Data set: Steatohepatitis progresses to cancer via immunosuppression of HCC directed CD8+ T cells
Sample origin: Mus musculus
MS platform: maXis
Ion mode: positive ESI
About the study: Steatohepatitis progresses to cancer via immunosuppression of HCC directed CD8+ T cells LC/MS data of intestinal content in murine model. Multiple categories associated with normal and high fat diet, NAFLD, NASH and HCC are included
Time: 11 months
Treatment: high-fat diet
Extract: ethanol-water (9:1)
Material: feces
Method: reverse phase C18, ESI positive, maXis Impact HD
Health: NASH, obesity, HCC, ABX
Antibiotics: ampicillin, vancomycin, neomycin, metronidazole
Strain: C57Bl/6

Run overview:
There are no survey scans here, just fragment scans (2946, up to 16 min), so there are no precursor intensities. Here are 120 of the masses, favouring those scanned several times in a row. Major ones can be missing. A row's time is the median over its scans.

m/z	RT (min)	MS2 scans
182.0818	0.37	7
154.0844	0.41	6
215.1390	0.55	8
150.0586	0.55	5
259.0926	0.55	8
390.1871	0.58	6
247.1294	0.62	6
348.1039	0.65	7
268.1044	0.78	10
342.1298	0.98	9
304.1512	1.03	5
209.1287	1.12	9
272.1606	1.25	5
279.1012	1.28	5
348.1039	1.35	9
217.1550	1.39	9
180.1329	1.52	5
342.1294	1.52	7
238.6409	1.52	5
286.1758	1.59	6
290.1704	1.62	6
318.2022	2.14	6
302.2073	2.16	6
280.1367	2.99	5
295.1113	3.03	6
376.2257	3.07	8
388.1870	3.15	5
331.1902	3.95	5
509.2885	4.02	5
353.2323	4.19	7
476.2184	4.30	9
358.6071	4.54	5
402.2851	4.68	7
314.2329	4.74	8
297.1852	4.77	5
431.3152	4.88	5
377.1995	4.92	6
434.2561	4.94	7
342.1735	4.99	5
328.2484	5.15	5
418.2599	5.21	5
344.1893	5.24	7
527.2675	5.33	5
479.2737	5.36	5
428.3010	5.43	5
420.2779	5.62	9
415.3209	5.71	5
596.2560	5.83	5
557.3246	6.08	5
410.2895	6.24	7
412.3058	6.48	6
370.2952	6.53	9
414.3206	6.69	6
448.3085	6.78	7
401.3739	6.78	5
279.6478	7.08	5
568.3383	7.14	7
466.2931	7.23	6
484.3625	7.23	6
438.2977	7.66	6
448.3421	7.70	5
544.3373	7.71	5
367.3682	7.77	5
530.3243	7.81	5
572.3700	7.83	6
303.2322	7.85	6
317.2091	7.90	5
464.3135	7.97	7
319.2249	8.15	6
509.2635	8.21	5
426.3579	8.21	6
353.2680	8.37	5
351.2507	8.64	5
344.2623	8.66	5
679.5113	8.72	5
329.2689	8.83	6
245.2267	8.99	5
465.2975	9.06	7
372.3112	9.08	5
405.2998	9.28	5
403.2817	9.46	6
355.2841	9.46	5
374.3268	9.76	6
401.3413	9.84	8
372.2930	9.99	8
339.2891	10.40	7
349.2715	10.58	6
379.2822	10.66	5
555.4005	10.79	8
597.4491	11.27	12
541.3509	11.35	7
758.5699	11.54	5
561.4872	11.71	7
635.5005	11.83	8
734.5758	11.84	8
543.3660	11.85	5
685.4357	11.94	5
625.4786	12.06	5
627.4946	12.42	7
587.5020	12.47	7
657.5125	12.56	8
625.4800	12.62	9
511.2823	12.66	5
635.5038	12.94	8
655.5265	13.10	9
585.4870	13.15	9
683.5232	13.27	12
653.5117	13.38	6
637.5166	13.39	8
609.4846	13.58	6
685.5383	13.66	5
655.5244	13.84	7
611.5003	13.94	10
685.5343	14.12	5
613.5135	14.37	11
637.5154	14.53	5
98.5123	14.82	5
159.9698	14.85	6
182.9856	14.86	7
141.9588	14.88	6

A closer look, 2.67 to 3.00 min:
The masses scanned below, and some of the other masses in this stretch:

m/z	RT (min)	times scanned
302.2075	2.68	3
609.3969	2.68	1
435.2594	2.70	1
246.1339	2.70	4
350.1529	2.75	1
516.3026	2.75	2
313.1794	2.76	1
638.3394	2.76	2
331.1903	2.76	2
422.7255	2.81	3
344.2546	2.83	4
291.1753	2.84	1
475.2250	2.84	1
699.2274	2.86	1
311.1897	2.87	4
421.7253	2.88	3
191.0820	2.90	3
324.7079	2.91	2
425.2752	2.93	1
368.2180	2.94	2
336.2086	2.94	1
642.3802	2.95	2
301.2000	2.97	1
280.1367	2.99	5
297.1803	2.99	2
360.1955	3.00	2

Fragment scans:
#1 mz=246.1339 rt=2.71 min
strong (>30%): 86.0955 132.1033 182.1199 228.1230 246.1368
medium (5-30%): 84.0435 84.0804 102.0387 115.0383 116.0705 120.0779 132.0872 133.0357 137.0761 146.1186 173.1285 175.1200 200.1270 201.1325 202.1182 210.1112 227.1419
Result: Mass differences fit H2O to 228.1230, C6H10O5 to 84.0804. By mass alone: 116.0705 C5H10NO2+, 115.0383 C5H7O3+, 86.0955 C5H12N+, 84.0804 C5H10N+, 84.0435 C4H6NO+. Often a marker: 86.0955 (leucine or isoleucine immonium), 84.0804 (lysine or pipecolate immonium); isomers are possible.

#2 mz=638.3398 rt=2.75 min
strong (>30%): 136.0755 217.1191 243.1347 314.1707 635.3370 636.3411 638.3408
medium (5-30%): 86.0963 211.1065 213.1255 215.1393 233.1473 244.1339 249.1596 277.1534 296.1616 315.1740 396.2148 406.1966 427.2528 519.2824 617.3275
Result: Ion C30H48N5O10+, likely [M+H]+ of C30H47N5O10; structure open.
Peaks:
- 86.0963 C5H12N+
- 136.0755 C8H10NO+
- 215.1393 C10H19N2O3+
- 217.1191 C9H17N2O4+
- 243.1347 C11H19N2O4+
- 244.1339 C15H18NO2+
- 249.1596 C14H21N2O2+
- 314.1707 C14H24N3O5+
- 406.1966 C20H28N3O6+
- 519.2824 C26H39N4O7+
- 638.3408 C30H48N5O10+ (precursor)

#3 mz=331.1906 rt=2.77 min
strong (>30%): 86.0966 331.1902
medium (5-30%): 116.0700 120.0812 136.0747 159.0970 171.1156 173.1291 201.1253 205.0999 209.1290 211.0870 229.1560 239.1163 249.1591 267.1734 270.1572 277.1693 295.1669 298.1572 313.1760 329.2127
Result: Mass differences fit CH2O2 + H2O to 267.1734. By mass alone: 120.0812 C8H10N+, 116.0700 C5H10NO2+, 86.0966 C5H12N+. Often a marker: 120.0812 (phenylalanine immonium), 86.0966 (leucine or isoleucine immonium); isomers are possible.

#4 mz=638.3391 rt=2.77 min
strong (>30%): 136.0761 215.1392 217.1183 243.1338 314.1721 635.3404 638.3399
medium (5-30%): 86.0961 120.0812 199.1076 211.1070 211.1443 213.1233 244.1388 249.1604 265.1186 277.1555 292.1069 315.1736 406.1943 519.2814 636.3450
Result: Ion C30H48N5O10+, likely [M+H]+ of C30H47N5O10; structure open.
Peaks:
- 86.0961 C5H12N+
- 120.0812 C8H10N+
- 136.0761 C8H10NO+
- 199.1076 C9H15N2O3+
- 211.1070 C10H15N2O3+
- 211.1443 C11H19N2O2+
- 213.1233 C10H17N2O3+
- 215.1392 C10H19N2O3+
- 217.1183 C9H17N2O4+
- 243.1338 C11H19N2O4+
- 249.1604 C14H21N2O2+
- 265.1186 C13H17N2O4+
- 277.1555 C15H21N2O3+
- 292.1069 C17H14N3O2+
- 406.1943 C15H28N5O8+
- 519.2814 C26H39N4O7+
- 638.3399 C30H48N5O10+ (precursor)

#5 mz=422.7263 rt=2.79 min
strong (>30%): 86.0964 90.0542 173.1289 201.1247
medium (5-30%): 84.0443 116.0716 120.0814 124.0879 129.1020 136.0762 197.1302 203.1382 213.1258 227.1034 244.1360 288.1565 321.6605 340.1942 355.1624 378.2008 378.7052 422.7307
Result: By mass alone: 136.0762 C8H10NO+, 120.0814 C8H10N+, 90.0542 C3H8NO2+, 86.0964 C5H12N+, 84.0443 C4H6NO+. Often a marker: 136.0762 (tyrosine immonium), 120.0814 (phenylalanine immonium), 86.0964 (leucine or isoleucine immonium); isomers are possible.

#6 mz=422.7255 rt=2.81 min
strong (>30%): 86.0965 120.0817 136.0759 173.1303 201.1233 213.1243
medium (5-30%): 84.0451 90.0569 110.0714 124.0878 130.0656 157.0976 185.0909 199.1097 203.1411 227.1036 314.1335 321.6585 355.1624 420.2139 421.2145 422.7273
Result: By mass alone: 136.0759 C8H10NO+, 130.0656 C9H8N+, 86.0965 C5H12N+, 84.0451 C4H6NO+. Often a marker: 136.0759 (tyrosine immonium), 86.0965 (leucine or isoleucine immonium); isomers are possible.

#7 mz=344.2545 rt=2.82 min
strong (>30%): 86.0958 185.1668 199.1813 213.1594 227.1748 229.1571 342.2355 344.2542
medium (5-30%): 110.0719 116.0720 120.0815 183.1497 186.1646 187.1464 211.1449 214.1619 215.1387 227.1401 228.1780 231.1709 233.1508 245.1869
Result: [M+H]+ of C17H33N3O4; a weak lead is Leu-Ile-Val, CCC(C)C(NC(=O)C(N)CC(C)C)C(=O)NC(C(=O)O)C(C)C or something close to it.
Peaks:
- 86.0958 C5H12N+
- 110.0719 C5H8N3+
- 120.0815 C8H10N+
- 183.1497 C10H19N2O+
- 199.1813 C11H23N2O+
- 211.1449 C11H19N2O2+
- 213.1594 C11H21N2O2+
- 215.1387 C10H19N2O3+
- 227.1401 C11H19N2O3+
- 227.1748 C12H23N2O2+
- 229.1571 C14H19N3+•
- 231.1709 C11H23N2O3+
- 233.1508 C10H21N2O4+
- 245.1869 C12H25N2O3+ loss of C5H9NO
- 344.2542 C17H34N3O4+ (precursor)

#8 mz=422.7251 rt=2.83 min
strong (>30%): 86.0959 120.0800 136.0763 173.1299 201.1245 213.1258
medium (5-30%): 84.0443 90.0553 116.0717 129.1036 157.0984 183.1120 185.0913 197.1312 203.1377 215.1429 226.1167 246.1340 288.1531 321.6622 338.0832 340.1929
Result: By mass alone: 136.0763 C8H10NO+, 120.0800 C8H10N+, 90.0553 C3H8NO2+, 86.0959 C5H12N+, 84.0443 C4H6NO+. Often a marker: 136.0763 (tyrosine immonium), 120.0800 (phenylalanine immonium), 86.0959 (leucine or isoleucine immonium); isomers are possible.

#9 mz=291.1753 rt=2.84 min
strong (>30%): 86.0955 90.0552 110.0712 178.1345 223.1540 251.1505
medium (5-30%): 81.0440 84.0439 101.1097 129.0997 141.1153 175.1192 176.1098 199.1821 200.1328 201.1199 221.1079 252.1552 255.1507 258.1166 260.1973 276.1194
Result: By mass alone: 90.0552 C3H8NO2+, 86.0955 C5H12N+, 84.0439 C4H6NO+, 81.0440 C4H5N2+. Often a marker: 86.0955 (leucine or isoleucine immonium), 84.0439 (glutamate or glutamine fragment); isomers are possible.

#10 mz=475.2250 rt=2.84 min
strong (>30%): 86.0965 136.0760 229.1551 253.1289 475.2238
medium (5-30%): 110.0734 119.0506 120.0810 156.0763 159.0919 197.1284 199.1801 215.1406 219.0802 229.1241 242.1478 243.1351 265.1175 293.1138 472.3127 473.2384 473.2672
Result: Ion C20H35N4O7S+, likely [M+H]+ of C20H34N4O7S; structure open. This scan alone may not settle the call.
Peaks:
- 86.0965 C5H12N+
- 120.0810 C8H10N+
- 136.0760 C8H10NO+
- 156.0763 C6H10N3O2+
- 159.0919 C10H11N2+
- 197.1284 C10H17N2O2+
- 199.1801 C11H23N2O+
- 215.1406 C13H17N3+•
- 229.1551 C11H21N2O3+
- 243.1351 C11H19N2O4+
- 265.1175 C13H17N2O4+
- 293.1138 C14H17N2O5+
- 475.2238 C20H35N4O7S+ (precursor)

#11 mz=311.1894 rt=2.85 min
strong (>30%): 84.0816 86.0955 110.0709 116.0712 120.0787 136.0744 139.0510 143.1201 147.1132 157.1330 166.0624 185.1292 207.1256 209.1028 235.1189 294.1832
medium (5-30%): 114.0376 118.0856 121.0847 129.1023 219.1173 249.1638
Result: By mass alone: 129.1023 C6H13N2O+, 110.0709 C5H8N3+, 86.0955 C5H12N+, 84.0816 C5H10N+. Often a marker: 110.0709 (histidine immonium), 86.0955 (leucine or isoleucine immonium), 84.0816 (lysine or pipecolate immonium); isomers are possible.

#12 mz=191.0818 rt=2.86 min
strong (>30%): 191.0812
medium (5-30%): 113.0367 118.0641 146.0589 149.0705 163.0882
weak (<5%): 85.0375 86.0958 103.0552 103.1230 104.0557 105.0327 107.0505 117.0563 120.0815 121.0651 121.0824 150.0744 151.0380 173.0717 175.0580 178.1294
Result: Ion formula C10H11N2O2+; adduct and structure open. This scan alone may not settle the call.

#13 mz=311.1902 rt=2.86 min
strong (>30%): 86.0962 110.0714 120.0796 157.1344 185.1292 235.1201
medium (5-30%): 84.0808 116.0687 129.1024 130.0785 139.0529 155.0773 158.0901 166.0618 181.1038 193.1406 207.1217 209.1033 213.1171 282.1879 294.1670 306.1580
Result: By mass alone: 157.1344 C8H17N2O+, 129.1024 C6H13N2O+, 86.0962 C5H12N+, 84.0808 C5H10N+. Often a marker: 86.0962 (leucine or isoleucine immonium), 84.0808 (lysine or pipecolate immonium); isomers are possible.

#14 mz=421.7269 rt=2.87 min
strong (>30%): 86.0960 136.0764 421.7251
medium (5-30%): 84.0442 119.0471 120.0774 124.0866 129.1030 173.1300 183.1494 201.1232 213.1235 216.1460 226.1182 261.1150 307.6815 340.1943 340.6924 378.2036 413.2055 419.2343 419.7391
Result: By mass alone: 136.0764 C8H10NO+, 129.1030 C6H13N2O+, 124.0866 C6H10N3+, 86.0960 C5H12N+, 84.0442 C4H6NO+. Often a marker: 136.0764 (tyrosine immonium), 86.0960 (leucine or isoleucine immonium); isomers are possible.

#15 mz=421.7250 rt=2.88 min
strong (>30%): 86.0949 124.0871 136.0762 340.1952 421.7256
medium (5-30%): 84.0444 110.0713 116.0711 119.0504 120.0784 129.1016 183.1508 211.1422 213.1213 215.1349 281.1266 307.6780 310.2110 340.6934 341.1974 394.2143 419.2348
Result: By mass alone: 136.0762 C8H10NO+, 116.0711 C5H10NO2+, 84.0444 C4H6NO+. Often a marker: 136.0762 (tyrosine immonium); isomers are possible.

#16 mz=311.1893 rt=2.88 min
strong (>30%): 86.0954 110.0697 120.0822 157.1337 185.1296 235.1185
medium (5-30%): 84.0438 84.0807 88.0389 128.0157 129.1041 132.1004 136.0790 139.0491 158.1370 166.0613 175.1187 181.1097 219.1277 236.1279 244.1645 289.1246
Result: By mass alone: 157.1337 C8H17N2O+, 88.0389 C3H6NO2+, 84.0807 C5H10N+, 84.0438 C4H6NO+. Often a marker: 84.0807 (lysine or pipecolate immonium); isomers are possible.

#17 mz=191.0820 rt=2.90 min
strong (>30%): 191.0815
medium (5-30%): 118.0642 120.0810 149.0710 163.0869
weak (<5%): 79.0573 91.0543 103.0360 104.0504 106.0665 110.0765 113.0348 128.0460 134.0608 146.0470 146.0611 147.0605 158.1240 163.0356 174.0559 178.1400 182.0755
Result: Best ion formula, uncertain: C10H11N2O2+.
Peaks:
- 91.0543 C7H7+
- 104.0504 C7H6N+ loss of C3H5NO2
- 113.0348 C4H5N2O2+ loss of C6H6
- 118.0642 C8H8N+ loss of C2H3NO2
- 120.0810 C8H10N+ loss of C2HNO2
- 134.0608 C8H8NO+ loss of C2H3NO
- 146.0470 C8H6N2O+•
- 149.0710 C8H9N2O+ loss of C2H2O
- 163.0869 C9H11N2O+ loss of CO
- 174.0559 C10H8NO2+ loss of NH3
- 191.0815 C10H11N2O2+ (precursor)

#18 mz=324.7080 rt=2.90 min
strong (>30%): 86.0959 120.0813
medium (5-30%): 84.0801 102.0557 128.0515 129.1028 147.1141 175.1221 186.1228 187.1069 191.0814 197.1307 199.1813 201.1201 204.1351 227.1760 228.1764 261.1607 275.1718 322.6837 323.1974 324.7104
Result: By mass alone: 120.0813 C8H10N+, 102.0557 C4H8NO2+, 86.0959 C5H12N+, 84.0801 C5H10N+. Often a marker: 120.0813 (phenylalanine immonium), 86.0959 (leucine or isoleucine immonium); isomers are possible.

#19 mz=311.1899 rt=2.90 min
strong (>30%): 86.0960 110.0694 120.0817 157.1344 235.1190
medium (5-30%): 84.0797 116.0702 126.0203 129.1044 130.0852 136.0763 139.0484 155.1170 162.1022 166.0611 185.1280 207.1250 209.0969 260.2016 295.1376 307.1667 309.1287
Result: By mass alone: 162.1022 C9H12N3+, 157.1344 C8H17N2O+, 136.0763 C8H10NO+, 86.0960 C5H12N+. Often a marker: 136.0763 (tyrosine immonium), 86.0960 (leucine or isoleucine immonium); isomers are possible.

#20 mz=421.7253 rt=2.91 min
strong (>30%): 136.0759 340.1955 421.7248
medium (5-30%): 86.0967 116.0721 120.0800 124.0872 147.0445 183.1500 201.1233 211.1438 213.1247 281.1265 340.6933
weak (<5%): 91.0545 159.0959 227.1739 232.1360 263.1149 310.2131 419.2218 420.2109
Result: By mass alone: 136.0759 C8H10NO+, 120.0800 C8H10N+, 91.0545 C7H7+, 86.0967 C5H12N+. Often a marker: 136.0759 (tyrosine immonium), 120.0800 (phenylalanine immonium), 86.0967 (leucine or isoleucine immonium); isomers are possible.

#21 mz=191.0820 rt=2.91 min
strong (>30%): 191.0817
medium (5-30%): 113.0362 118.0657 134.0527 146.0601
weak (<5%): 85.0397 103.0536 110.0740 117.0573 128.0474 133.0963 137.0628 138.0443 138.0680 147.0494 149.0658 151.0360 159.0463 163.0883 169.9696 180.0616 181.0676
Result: Best ion formula, uncertain: C10H11N2O2+. This scan alone may not settle the call.

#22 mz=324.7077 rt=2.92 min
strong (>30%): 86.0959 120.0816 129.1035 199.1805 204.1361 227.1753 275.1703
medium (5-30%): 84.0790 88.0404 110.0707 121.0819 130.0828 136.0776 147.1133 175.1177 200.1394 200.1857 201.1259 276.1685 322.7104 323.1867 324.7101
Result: By mass alone: 120.0816 C8H10N+, 110.0707 C5H8N3+, 86.0959 C5H12N+. Often a marker: 120.0816 (phenylalanine immonium), 110.0707 (histidine immonium), 86.0959 (leucine or isoleucine immonium); isomers are possible.

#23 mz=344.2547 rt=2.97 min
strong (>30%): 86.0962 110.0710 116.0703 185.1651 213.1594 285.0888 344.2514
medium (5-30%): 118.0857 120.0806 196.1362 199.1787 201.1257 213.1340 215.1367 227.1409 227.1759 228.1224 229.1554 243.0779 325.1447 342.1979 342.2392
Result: Best ion formula, uncertain: C17H34N3O4+.
Peaks:
- 86.0962 C5H12N+
- 110.0710 C5H8N3+
- 116.0703 C5H10NO2+
- 118.0857 C5H12NO2+
- 120.0806 C8H10N+
- 185.1651 C10H21N2O+
- 213.1594 C11H21N2O2+
- 227.1759 C12H23N2O2+
- 228.1224 C11H18NO4+
- 229.1554 C11H21N2O3+
- 344.2514 C17H34N3O4+ (precursor)

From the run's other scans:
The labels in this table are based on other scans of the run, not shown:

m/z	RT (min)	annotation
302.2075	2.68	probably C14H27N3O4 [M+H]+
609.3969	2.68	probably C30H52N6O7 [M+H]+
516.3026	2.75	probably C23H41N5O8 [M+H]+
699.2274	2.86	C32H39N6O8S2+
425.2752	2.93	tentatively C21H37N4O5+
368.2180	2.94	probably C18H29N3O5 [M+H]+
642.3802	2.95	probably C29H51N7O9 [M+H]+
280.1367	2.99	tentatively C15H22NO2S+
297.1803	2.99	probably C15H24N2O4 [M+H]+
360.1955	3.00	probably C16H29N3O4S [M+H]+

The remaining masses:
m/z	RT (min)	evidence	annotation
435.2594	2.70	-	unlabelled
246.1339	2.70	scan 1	unlabelled
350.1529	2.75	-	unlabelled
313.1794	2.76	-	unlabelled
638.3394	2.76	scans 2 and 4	probably C30H47N5O10 [M+H]+
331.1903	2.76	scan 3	unlabelled
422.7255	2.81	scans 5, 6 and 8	unlabelled
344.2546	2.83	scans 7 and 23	tentatively Leu-Ile-Val or an isomer, C17H33N3O4 [M+H]+
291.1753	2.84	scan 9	unlabelled
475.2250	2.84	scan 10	probably C20H34N4O7S [M+H]+
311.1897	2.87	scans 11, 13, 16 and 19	unlabelled
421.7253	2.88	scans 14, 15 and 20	unlabelled
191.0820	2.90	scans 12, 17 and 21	probably C10H11N2O2+
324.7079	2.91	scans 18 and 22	unlabelled
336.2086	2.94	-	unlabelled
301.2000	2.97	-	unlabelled